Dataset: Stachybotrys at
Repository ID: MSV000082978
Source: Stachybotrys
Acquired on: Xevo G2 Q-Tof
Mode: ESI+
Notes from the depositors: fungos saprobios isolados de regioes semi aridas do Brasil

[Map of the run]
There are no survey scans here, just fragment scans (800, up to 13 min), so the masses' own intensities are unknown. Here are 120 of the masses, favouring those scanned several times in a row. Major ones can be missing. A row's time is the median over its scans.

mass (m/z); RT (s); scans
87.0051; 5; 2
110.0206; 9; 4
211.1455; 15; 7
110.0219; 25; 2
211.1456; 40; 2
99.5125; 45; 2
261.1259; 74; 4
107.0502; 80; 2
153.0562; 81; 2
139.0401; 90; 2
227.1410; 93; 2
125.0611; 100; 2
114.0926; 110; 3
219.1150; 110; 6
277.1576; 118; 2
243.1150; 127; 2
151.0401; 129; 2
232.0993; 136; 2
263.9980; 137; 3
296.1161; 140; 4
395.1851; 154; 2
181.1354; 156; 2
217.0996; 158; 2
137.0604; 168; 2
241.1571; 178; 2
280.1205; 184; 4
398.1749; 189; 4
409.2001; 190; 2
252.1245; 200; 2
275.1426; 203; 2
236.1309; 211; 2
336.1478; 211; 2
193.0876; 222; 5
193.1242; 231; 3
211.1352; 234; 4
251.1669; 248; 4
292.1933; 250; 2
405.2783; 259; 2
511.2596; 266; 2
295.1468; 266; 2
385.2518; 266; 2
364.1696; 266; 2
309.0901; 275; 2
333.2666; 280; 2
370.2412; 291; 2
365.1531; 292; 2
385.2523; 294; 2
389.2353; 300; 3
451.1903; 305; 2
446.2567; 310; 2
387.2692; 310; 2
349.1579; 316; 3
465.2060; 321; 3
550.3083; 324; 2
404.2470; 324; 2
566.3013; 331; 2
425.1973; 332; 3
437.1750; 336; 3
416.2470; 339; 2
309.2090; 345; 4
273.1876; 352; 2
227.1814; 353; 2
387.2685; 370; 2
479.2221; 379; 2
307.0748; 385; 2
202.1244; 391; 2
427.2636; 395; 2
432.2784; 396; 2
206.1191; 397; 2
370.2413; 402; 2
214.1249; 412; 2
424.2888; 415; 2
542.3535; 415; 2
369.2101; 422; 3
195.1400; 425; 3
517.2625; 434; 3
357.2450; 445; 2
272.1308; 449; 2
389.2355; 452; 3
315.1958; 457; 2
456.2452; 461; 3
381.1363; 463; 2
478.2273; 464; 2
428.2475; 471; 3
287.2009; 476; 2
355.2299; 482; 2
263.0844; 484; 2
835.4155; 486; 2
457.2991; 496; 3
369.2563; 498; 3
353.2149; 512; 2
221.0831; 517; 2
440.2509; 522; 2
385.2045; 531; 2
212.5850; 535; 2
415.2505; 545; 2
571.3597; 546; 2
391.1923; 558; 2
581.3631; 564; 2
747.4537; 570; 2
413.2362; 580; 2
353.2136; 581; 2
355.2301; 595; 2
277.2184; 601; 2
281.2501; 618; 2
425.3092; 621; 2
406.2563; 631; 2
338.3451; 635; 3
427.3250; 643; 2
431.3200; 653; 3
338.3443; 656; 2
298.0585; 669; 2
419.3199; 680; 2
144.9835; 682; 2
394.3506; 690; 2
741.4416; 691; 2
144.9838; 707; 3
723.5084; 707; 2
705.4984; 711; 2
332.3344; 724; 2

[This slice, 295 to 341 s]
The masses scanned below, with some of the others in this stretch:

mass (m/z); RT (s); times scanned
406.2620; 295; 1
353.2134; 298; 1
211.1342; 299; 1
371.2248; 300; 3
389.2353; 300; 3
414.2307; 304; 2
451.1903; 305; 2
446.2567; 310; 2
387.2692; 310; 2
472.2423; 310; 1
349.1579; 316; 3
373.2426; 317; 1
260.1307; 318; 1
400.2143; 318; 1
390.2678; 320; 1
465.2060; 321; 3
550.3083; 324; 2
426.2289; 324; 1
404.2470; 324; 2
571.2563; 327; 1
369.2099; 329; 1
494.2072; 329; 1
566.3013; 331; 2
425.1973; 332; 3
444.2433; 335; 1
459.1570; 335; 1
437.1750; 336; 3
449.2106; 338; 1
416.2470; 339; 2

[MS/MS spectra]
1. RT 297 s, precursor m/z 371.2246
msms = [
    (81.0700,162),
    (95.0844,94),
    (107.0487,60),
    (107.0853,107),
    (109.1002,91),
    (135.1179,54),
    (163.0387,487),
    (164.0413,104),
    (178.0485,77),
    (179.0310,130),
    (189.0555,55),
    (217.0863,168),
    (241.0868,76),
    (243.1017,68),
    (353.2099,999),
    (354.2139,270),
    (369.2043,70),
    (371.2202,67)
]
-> Ion formula C23H31O4+; adduct and structure open.
Peak assignments:
- 81.0700 C6H9+
- 95.0844 C7H11+
- 107.0487 C7H7O+
- 107.0853 C8H11+
- 109.1002 C8H13+
- 163.0387 C9H7O3+
- 189.0555 C11H9O3+
- 217.0863 C13H13O3+
- 241.0868 C15H13O3+
- 243.1017 C15H15O3+
- 353.2099 C23H29O3+ (H2O lost)
- 371.2202 C23H31O4+ precursor
Possible structures (probability):
- 0.10 Daurichromenic acid, CC(C)=CCCC(C)=CCCC1(C)C=Cc2c(cc(C)c(C(=O)O)c2O)O1 as [M+H]+
- 0.10 CC(C)=CCCC(C)=CCCC1(C)Oc2c(C=O)c(CO)cc(O)c2CC1O as [M+H-H2O]+
- 0.80 not listed

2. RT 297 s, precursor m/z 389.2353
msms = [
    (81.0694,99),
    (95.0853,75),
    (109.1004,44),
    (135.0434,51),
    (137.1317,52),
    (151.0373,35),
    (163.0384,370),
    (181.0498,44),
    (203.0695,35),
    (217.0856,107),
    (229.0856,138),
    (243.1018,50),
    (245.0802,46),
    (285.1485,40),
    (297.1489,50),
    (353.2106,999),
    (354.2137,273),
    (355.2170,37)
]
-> Ion formula C23H33O5+; adduct and structure open.
Peak assignments:
- 81.0694 C6H9+
- 95.0853 C7H11+
- 109.1004 C8H13+
- 135.0434 C8H7O2+
- 137.1317 C10H17+
- 163.0384 C9H7O3+
- 181.0498 C9H9O4+
- 217.0856 C13H13O3+
- 229.0856 C14H13O3+
- 243.1018 C15H15O3+
- 245.0802 C14H13O4+
- 285.1485 C18H21O3+
- 353.2106 C23H29O3+ (2 H2O lost)

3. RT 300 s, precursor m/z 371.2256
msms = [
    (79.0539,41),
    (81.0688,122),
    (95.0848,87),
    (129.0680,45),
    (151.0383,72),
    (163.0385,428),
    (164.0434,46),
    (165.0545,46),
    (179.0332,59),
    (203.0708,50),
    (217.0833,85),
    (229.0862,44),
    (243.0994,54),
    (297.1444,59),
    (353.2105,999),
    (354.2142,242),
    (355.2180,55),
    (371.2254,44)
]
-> Ion formula C23H31O4+; adduct and structure open.
Peak assignments:
- 79.0539 C6H7+
- 81.0688 C6H9+
- 95.0848 C7H11+
- 151.0383 C8H7O3+
- 163.0385 C9H7O3+
- 165.0545 C9H9O3+
- 179.0332 C9H7O4+
- 203.0708 C12H11O3+
- 229.0862 C14H13O3+
- 243.0994 C15H15O3+
- 353.2105 C23H29O3+ (H2O lost)
Possible structures (probability):
- 0.10 Daurichromenic acid, CC(C)=CCCC(C)=CCCC1(C)C=Cc2c(cc(C)c(C(=O)O)c2O)O1 as [M+H]+
- 0.10 CC(C)=CCCC(C)=CCCC1(C)Oc2c(C=O)c(CO)cc(O)c2CC1O as [M+H-H2O]+
- 0.80 not listed

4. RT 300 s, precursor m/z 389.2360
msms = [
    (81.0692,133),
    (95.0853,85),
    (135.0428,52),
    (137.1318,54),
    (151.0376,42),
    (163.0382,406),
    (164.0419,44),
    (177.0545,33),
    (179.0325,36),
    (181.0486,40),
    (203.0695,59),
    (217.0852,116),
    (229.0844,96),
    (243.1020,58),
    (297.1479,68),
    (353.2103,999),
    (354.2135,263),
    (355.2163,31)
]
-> Ion formula C23H33O5+; adduct and structure open.
Peak assignments:
- 81.0692 C6H9+
- 95.0853 C7H11+
- 135.0428 C8H7O2+
- 137.1318 C10H17+
- 151.0376 C8H7O3+
- 163.0382 C9H7O3+
- 181.0486 C9H9O4+
- 203.0695 C12H11O3+
- 217.0852 C13H13O3+
- 229.0844 C14H13O3+
- 243.1020 C15H15O3+
- 353.2103 C23H29O3+ (2 H2O lost)

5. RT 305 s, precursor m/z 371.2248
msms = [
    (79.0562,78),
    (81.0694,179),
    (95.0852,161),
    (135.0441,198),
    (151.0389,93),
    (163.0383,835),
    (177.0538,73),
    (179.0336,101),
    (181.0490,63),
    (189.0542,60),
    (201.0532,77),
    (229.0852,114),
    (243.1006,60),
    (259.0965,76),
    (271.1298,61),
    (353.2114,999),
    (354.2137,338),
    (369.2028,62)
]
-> Ion formula C23H31O4+; adduct and structure open.
Peak assignments:
- 81.0694 C6H9+
- 95.0852 C7H11+
- 135.0441 C8H7O2+
- 151.0389 C8H7O3+
- 163.0383 C9H7O3+
- 177.0538 C10H9O3+
- 179.0336 C9H7O4+
- 181.0490 C9H9O4+
- 189.0542 C11H9O3+
- 201.0532 C12H9O3+
- 229.0852 C14H13O3+
- 243.1006 C15H15O3+
- 259.0965 C15H15O4+
- 353.2114 C23H29O3+ (H2O lost)
Possible structures (probability):
- 0.10 Daurichromenic acid, CC(C)=CCCC(C)=CCCC1(C)C=Cc2c(cc(C)c(C(=O)O)c2O)O1 as [M+H]+
- 0.10 CC(C)=CCCC(C)=CCCC1(C)Oc2c(C=O)c(CO)cc(O)c2CC1O as [M+H-H2O]+
- 0.80 not listed

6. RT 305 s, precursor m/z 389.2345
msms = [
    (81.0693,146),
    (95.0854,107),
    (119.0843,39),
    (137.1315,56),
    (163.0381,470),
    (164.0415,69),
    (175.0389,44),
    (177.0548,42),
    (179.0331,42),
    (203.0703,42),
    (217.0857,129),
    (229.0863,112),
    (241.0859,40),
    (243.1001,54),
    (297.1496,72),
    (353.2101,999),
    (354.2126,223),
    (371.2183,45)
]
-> Ion formula C23H33O5+; adduct and structure open.
Peak assignments:
- 81.0693 C6H9+
- 95.0854 C7H11+
- 137.1315 C10H17+
- 163.0381 C9H7O3+
- 175.0389 C10H7O3+
- 177.0548 C10H9O3+
- 179.0331 C9H7O4+
- 203.0703 C12H11O3+
- 217.0857 C13H13O3+
- 229.0863 C14H13O3+
- 243.1001 C15H15O3+
- 353.2101 C23H29O3+ (2 H2O lost)
- 371.2183 C23H31O4+ (H2O lost)

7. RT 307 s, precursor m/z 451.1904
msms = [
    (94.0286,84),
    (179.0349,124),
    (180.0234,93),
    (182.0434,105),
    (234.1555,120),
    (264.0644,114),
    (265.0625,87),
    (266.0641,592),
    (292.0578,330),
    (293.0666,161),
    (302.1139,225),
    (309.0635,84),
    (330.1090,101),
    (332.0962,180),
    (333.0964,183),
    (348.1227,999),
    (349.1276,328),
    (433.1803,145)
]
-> Tentative composition C25H27N2O6+.
Peak assignments:
- 94.0286 C5H4NO+
- 182.0434 C8H8NO4+
- 264.0644 C16H10NO3+
- 266.0641 C12H12NO6+
- 292.0578 C17H10NO4+
- 293.0666 C17H11NO4+•
- 302.1139 C17H18O5+•
- 330.1090 C18H18O6+•
- 348.1227 C21H18NO4+
Possible structures for C25H26N2O6 [M+H]+ (probability):
- 0.14 CCN1C(=O)C2(C(=C(O)c3ccc(OC)c(C)c3)C(=O)C(=O)N2CCOC)c2ccccc21
- 0.86 not listed

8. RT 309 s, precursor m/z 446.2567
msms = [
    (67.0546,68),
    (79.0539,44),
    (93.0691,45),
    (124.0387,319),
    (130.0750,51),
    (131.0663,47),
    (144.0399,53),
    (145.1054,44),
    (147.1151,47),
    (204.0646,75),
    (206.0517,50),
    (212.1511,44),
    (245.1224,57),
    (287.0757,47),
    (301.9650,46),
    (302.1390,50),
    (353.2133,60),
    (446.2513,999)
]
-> Low-mass fragments fit 93.0691 C7H9+, 79.0539 C6H7+, 67.0546 C5H7+.

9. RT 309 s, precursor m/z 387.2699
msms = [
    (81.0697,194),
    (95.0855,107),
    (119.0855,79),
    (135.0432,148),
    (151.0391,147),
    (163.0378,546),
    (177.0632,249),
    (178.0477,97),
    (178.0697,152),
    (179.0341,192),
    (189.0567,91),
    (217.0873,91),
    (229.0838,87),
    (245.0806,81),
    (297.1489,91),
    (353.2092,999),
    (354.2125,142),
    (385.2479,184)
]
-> Tentative composition C23H35N2O3+. A better scan would help confirm this.

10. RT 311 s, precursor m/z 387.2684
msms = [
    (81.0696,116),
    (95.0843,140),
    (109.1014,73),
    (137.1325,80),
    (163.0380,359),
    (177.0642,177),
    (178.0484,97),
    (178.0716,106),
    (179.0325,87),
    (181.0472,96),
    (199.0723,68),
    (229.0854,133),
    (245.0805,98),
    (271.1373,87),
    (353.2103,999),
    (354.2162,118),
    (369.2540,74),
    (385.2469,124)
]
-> Tentative composition C23H35N2O3+. A better scan would help confirm this.

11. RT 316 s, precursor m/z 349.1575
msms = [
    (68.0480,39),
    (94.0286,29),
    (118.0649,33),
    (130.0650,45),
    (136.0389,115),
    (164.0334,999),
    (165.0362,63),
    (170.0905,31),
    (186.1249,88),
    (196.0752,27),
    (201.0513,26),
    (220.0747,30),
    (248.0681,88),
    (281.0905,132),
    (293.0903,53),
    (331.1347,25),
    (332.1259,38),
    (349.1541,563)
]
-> Tentative composition C21H21N2O3+.
Peak assignments:
- 130.0650 C9H8N+
- 136.0389 C7H6NO2+
- 164.0334 C8H6NO3+
- 281.0905 C16H13N2O3+ (C5H8 lost)
- 293.0903 C17H13N2O3+ (C4H8 lost)
- 349.1541 C21H21N2O3+ precursor

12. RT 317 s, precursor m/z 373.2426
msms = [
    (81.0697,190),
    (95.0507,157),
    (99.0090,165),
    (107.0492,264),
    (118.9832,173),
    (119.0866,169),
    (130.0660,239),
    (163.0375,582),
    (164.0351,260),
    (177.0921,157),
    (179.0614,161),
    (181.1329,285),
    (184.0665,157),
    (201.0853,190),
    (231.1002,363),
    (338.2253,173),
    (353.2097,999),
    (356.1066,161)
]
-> Low-mass fragments fit 130.0660 C9H8N+, 81.0697 C6H9+. Possible markers: 130.0660 (indole methylene).

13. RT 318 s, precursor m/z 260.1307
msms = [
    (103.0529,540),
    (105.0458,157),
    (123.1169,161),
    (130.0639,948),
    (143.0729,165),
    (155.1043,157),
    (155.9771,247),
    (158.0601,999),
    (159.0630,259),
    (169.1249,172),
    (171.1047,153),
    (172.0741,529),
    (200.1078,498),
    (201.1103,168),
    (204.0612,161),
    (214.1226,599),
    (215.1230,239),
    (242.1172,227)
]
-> Likely formula C15H17NO3 ([M+H]+, ion C15H18NO3+).

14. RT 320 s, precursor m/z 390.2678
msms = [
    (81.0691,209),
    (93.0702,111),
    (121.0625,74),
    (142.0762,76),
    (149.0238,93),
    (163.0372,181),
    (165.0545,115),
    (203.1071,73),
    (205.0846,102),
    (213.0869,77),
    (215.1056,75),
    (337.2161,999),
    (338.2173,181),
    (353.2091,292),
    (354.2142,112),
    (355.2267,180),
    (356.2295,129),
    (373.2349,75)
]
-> Likely formula C23H32O4 ([M+NH4]+, ion C23H36NO4+). Likely class: Steroids and steroid derivatives.
Peak assignments:
- 81.0691 C6H9+
- 93.0702 C7H9+
- 149.0238 C8H5O3+
- 165.0545 C9H9O3+
- 203.1071 C13H15O2+
- 205.0846 C12H13O3+
- 215.1056 C14H15O2+
- 337.2161 C23H29O2+ (2 H2O + NH3 lost)
- 355.2267 C23H31O3+ (H2O + NH3 lost)
- 373.2349 C23H33O4+ (NH3 lost)
Possible structures for C23H32O4 [M+NH4]+ (probability):
- 0.04 Canarigenin, CC12CCC(O)C=C1CCC1C2CCC2(C)C(C3=CC(=O)OC3)CCC12O
- 0.04 Carda-5,20(22)-dienolide, 3,14-dihydroxy-, (3beta,9xi)-, CC12CCC(O)CC1=CCC1C2CCC2(C)C(C3=CC(=O)OC3)CCC12O
- 0.03 CC12CCC(O)CC1CCC1C2CCC2(C)C(C3=CC(=O)OC3)=CCC12O
- 0.03 Neriantogenin, CC12CCC3C(CCC4CC(O)CCC43C)C1C(O)C=C2C1=CC(=O)OC1
- 0.86 not listed

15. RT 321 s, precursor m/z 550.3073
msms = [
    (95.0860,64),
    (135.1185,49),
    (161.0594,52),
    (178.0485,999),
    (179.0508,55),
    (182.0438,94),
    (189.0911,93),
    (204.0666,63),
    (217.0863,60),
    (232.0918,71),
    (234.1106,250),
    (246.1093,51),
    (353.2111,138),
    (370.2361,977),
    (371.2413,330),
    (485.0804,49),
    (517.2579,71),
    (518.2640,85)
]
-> Precursor loses C6H12O6 to 370.2361. Low-mass fragments fit 95.0860 C7H11+.

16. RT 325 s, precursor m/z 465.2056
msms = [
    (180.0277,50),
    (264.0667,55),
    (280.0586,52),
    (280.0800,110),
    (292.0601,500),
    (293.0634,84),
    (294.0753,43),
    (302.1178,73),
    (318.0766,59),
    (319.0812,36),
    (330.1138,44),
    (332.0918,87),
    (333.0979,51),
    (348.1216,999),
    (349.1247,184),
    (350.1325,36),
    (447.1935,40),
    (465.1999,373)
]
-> Likely formula C26H28N2O6 ([M+H]+, ion C26H29N2O6+).
Peak assignments:
- 180.0277 C8H6NO4+
- 264.0667 C16H10NO3+
- 280.0586 C16H10NO4+
- 280.0800 C13H14NO6+
- 292.0601 C17H10NO4+
- 294.0753 C17H12NO4+
- 302.1178 C20H16NO2+
- 318.0766 C19H12NO4+
- 332.0918 C20H14NO4+
- 348.1216 C21H18NO4+
- 447.1935 C26H27N2O5+ (H2O lost)
- 465.1999 C26H29N2O6+ precursor

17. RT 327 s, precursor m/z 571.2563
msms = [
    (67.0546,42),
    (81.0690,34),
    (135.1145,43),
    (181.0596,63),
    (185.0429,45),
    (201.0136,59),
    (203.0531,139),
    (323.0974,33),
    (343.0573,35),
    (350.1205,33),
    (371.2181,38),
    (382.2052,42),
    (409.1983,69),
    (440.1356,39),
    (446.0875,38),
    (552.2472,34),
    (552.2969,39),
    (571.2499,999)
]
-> Tentative composition C29H40NaO10+.

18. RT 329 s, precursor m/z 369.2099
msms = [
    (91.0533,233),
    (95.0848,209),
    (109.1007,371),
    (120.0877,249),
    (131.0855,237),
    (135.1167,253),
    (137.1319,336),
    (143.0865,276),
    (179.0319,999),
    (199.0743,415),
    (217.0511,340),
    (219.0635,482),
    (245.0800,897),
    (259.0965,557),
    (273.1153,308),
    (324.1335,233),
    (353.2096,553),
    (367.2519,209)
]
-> Ion formula C23H29O4+; adduct and structure open.

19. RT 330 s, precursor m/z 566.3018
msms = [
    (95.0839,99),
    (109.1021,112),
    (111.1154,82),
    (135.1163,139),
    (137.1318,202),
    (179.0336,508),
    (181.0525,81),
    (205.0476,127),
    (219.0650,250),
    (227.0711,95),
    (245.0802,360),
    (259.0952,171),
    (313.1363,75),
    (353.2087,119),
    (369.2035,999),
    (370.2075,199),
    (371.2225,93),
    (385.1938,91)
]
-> Likely formula C29H40O10 ([M+NH4]+, ion C29H44NO10+).
Peak assignments:
- 135.1163 C10H15+
- 137.1318 C10H17+
- 179.0336 C9H7O4+
- 219.0650 C12H11O4+
- 227.0711 C14H11O3+
- 245.0802 C14H13O4+
- 259.0952 C15H15O4+
- 353.2087 C23H29O3+
- 369.2035 C23H29O4+
- 371.2225 C23H31O4+

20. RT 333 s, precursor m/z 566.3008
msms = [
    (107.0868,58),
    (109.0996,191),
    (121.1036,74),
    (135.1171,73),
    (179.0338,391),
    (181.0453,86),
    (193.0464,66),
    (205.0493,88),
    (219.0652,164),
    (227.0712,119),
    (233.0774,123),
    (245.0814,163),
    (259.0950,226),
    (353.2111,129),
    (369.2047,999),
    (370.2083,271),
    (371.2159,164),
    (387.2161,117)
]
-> Likely formula C29H40O10 ([M+NH4]+, ion C29H44NO10+).
Peak assignments:
- 135.1171 C10H15+
- 179.0338 C9H7O4+
- 205.0493 C11H9O4+
- 219.0652 C12H11O4+
- 227.0712 C14H11O3+
- 245.0814 C14H13O4+
- 259.0950 C15H15O4+
- 353.2111 C23H29O3+
- 369.2047 C23H29O4+
- 387.2161 C23H31O5+

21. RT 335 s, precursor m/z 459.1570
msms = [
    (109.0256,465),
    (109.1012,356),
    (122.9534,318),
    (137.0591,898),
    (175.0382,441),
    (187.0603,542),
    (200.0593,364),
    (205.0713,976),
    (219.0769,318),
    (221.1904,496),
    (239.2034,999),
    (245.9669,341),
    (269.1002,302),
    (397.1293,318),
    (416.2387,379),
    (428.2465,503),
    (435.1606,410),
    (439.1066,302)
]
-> Likely formula C24H24N2O6 ([M+Na]+, ion C24H24N2NaO6+). This ion alone may not settle the call.
Peak assignments:
- 109.0256 C4H6NaO2+
- 109.1012 C8H13+
- 137.0591 C8H9O2+
- 175.0382 C10H7O3+
- 187.0603 C8H11O5+
- 205.0713 C8H13O6+
- 397.1293 C23H20NNaO4+•

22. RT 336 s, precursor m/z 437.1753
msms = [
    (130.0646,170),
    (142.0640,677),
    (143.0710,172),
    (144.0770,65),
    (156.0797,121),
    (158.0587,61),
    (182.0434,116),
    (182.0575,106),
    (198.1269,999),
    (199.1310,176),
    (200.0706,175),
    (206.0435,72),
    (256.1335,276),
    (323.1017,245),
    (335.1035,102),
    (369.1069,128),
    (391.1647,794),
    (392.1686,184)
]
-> Comes out with scan 21, and the two masses fit one molecule, C24H24N2O6, as [M+Na]+ there and [M+H]+ here. So this ion is probably C24H25N2O6+.
Peak assignments:
- 130.0646 C9H8N+
- 142.0640 C10H8N+
- 143.0710 C7H11O3+
- 156.0797 C11H10N+
- 158.0587 C10H8NO+
- 182.0434 C8H8NO4+
- 182.0575 C9H10O4+•
- 198.1269 C14H16N+
- 200.0706 C12H10NO2+
- 206.0435 C10H8NO4+
- 256.1335 C16H18NO2+
- 323.1017 C18H15N2O4+
- 335.1035 C19H15N2O4+
- 369.1069 C19H17N2O6+ (C5H8 lost)
- 391.1647 C23H23N2O4+ (CH2O2 lost)

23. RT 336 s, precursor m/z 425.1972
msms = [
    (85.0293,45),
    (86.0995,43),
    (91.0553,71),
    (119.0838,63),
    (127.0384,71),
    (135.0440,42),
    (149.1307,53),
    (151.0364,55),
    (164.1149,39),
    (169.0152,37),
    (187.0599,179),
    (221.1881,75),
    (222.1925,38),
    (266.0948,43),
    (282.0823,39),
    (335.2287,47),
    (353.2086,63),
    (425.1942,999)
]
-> Tentative composition C23H30NaO6+.
Peak assignments:
- 85.0293 C4H5O2+
- 127.0384 C6H7O3+
- 135.0440 C8H7O2+
- 151.0364 C6H8NaO3+
- 187.0599 C8H11O5+
- 425.1942 C23H30NaO6+ precursor

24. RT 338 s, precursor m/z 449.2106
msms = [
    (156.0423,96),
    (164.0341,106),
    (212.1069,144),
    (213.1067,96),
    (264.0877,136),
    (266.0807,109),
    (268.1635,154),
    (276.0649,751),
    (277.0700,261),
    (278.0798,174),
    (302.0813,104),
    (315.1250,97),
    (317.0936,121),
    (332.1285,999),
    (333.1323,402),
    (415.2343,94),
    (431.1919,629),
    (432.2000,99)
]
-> Likely formula C26H28N2O5 ([M+H]+, ion C26H29N2O5+).
Peak assignments:
- 164.0341 C8H6NO3+
- 212.1069 C14H14NO+
- 264.0877 C13H14NO5+
- 266.0807 C16H12NO3+
- 276.0649 C17H10NO3+
- 278.0798 C17H12NO3+
- 302.0813 C19H12NO3+
- 332.1285 C21H18NO3+

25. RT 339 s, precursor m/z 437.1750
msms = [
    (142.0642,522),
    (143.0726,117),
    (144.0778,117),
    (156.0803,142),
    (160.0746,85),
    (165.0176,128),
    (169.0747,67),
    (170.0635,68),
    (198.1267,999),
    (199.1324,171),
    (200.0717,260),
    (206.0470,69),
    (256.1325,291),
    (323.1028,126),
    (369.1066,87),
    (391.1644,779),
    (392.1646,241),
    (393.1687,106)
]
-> Appears at about the same time as scan 21, and the two masses fit one molecule, C24H24N2O6, as [M+Na]+ there and [M+H]+ here. The ion is then C24H25N2O6+.
Peak assignments:
- 142.0642 C10H8N+
- 143.0726 C10H9N+•
- 156.0803 C11H10N+
- 160.0746 C10H10NO+
- 165.0176 C8H5O4+
- 169.0747 C11H9N2+
- 198.1267 C14H16N+
- 256.1325 C16H18NO2+
- 323.1028 C18H15N2O4+
- 369.1066 C19H17N2O6+ (C5H8 lost)
- 391.1644 C23H23N2O4+ (CH2O2 lost)

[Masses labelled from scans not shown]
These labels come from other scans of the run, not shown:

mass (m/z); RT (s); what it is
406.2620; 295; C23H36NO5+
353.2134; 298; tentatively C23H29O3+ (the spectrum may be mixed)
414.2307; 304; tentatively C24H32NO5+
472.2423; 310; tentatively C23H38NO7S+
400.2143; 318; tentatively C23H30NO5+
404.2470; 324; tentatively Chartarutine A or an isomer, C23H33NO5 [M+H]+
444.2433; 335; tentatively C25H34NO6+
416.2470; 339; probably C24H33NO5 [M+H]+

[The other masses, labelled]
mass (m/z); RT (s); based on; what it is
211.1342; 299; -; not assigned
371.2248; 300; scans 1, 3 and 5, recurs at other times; C23H31O4+ (perhaps background, or a peak's tail)
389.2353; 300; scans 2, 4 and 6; C23H33O5+
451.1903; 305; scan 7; tentatively C25H27N2O6+
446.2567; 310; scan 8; not assigned
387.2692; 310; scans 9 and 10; tentatively C23H35N2O3+
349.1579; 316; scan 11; tentatively C21H21N2O3+
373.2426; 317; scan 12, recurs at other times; not assigned (perhaps background, or a peak's tail)
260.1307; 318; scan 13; probably C15H17NO3 [M+H]+
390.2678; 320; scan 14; probably C23H32O4 [M+NH4]+
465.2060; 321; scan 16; probably C26H28N2O6 [M+H]+
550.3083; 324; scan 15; not assigned
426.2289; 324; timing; probably [M+Na]+ of the molecule that gives 404.2470 (tentatively Chartarutine A or an isomer)
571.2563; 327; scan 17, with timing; probably [M+Na]+ of the molecule that gives 566.3013 (C29H40O10)
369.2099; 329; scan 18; probably C23H29O4+
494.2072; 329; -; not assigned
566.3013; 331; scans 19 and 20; probably C29H40O10 [M+NH4]+
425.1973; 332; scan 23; tentatively C23H30NaO6+
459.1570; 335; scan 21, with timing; probably [M+Na]+ of the molecule that gives 437.1750 (C24H24N2O6)
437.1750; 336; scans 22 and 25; probably C24H24N2O6 [M+H]+
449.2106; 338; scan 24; probably C26H28N2O5 [M+H]+

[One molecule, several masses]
- At 324 s, 2 masses probably come from one molecule, tentatively Chartarutine A or an isomer (C23H33NO5): 404.2470 [M+H]+ and 426.2289 [M+Na]+.
- At 331 s, 2 masses probably come from one molecule, C29H40O10: 566.3013 [M+NH4]+ and 571.2563 [M+Na]+.
- At 336 s, 2 masses probably come from one molecule, C24H24N2O6: 437.1750 [M+H]+ and 459.1570 [M+Na]+.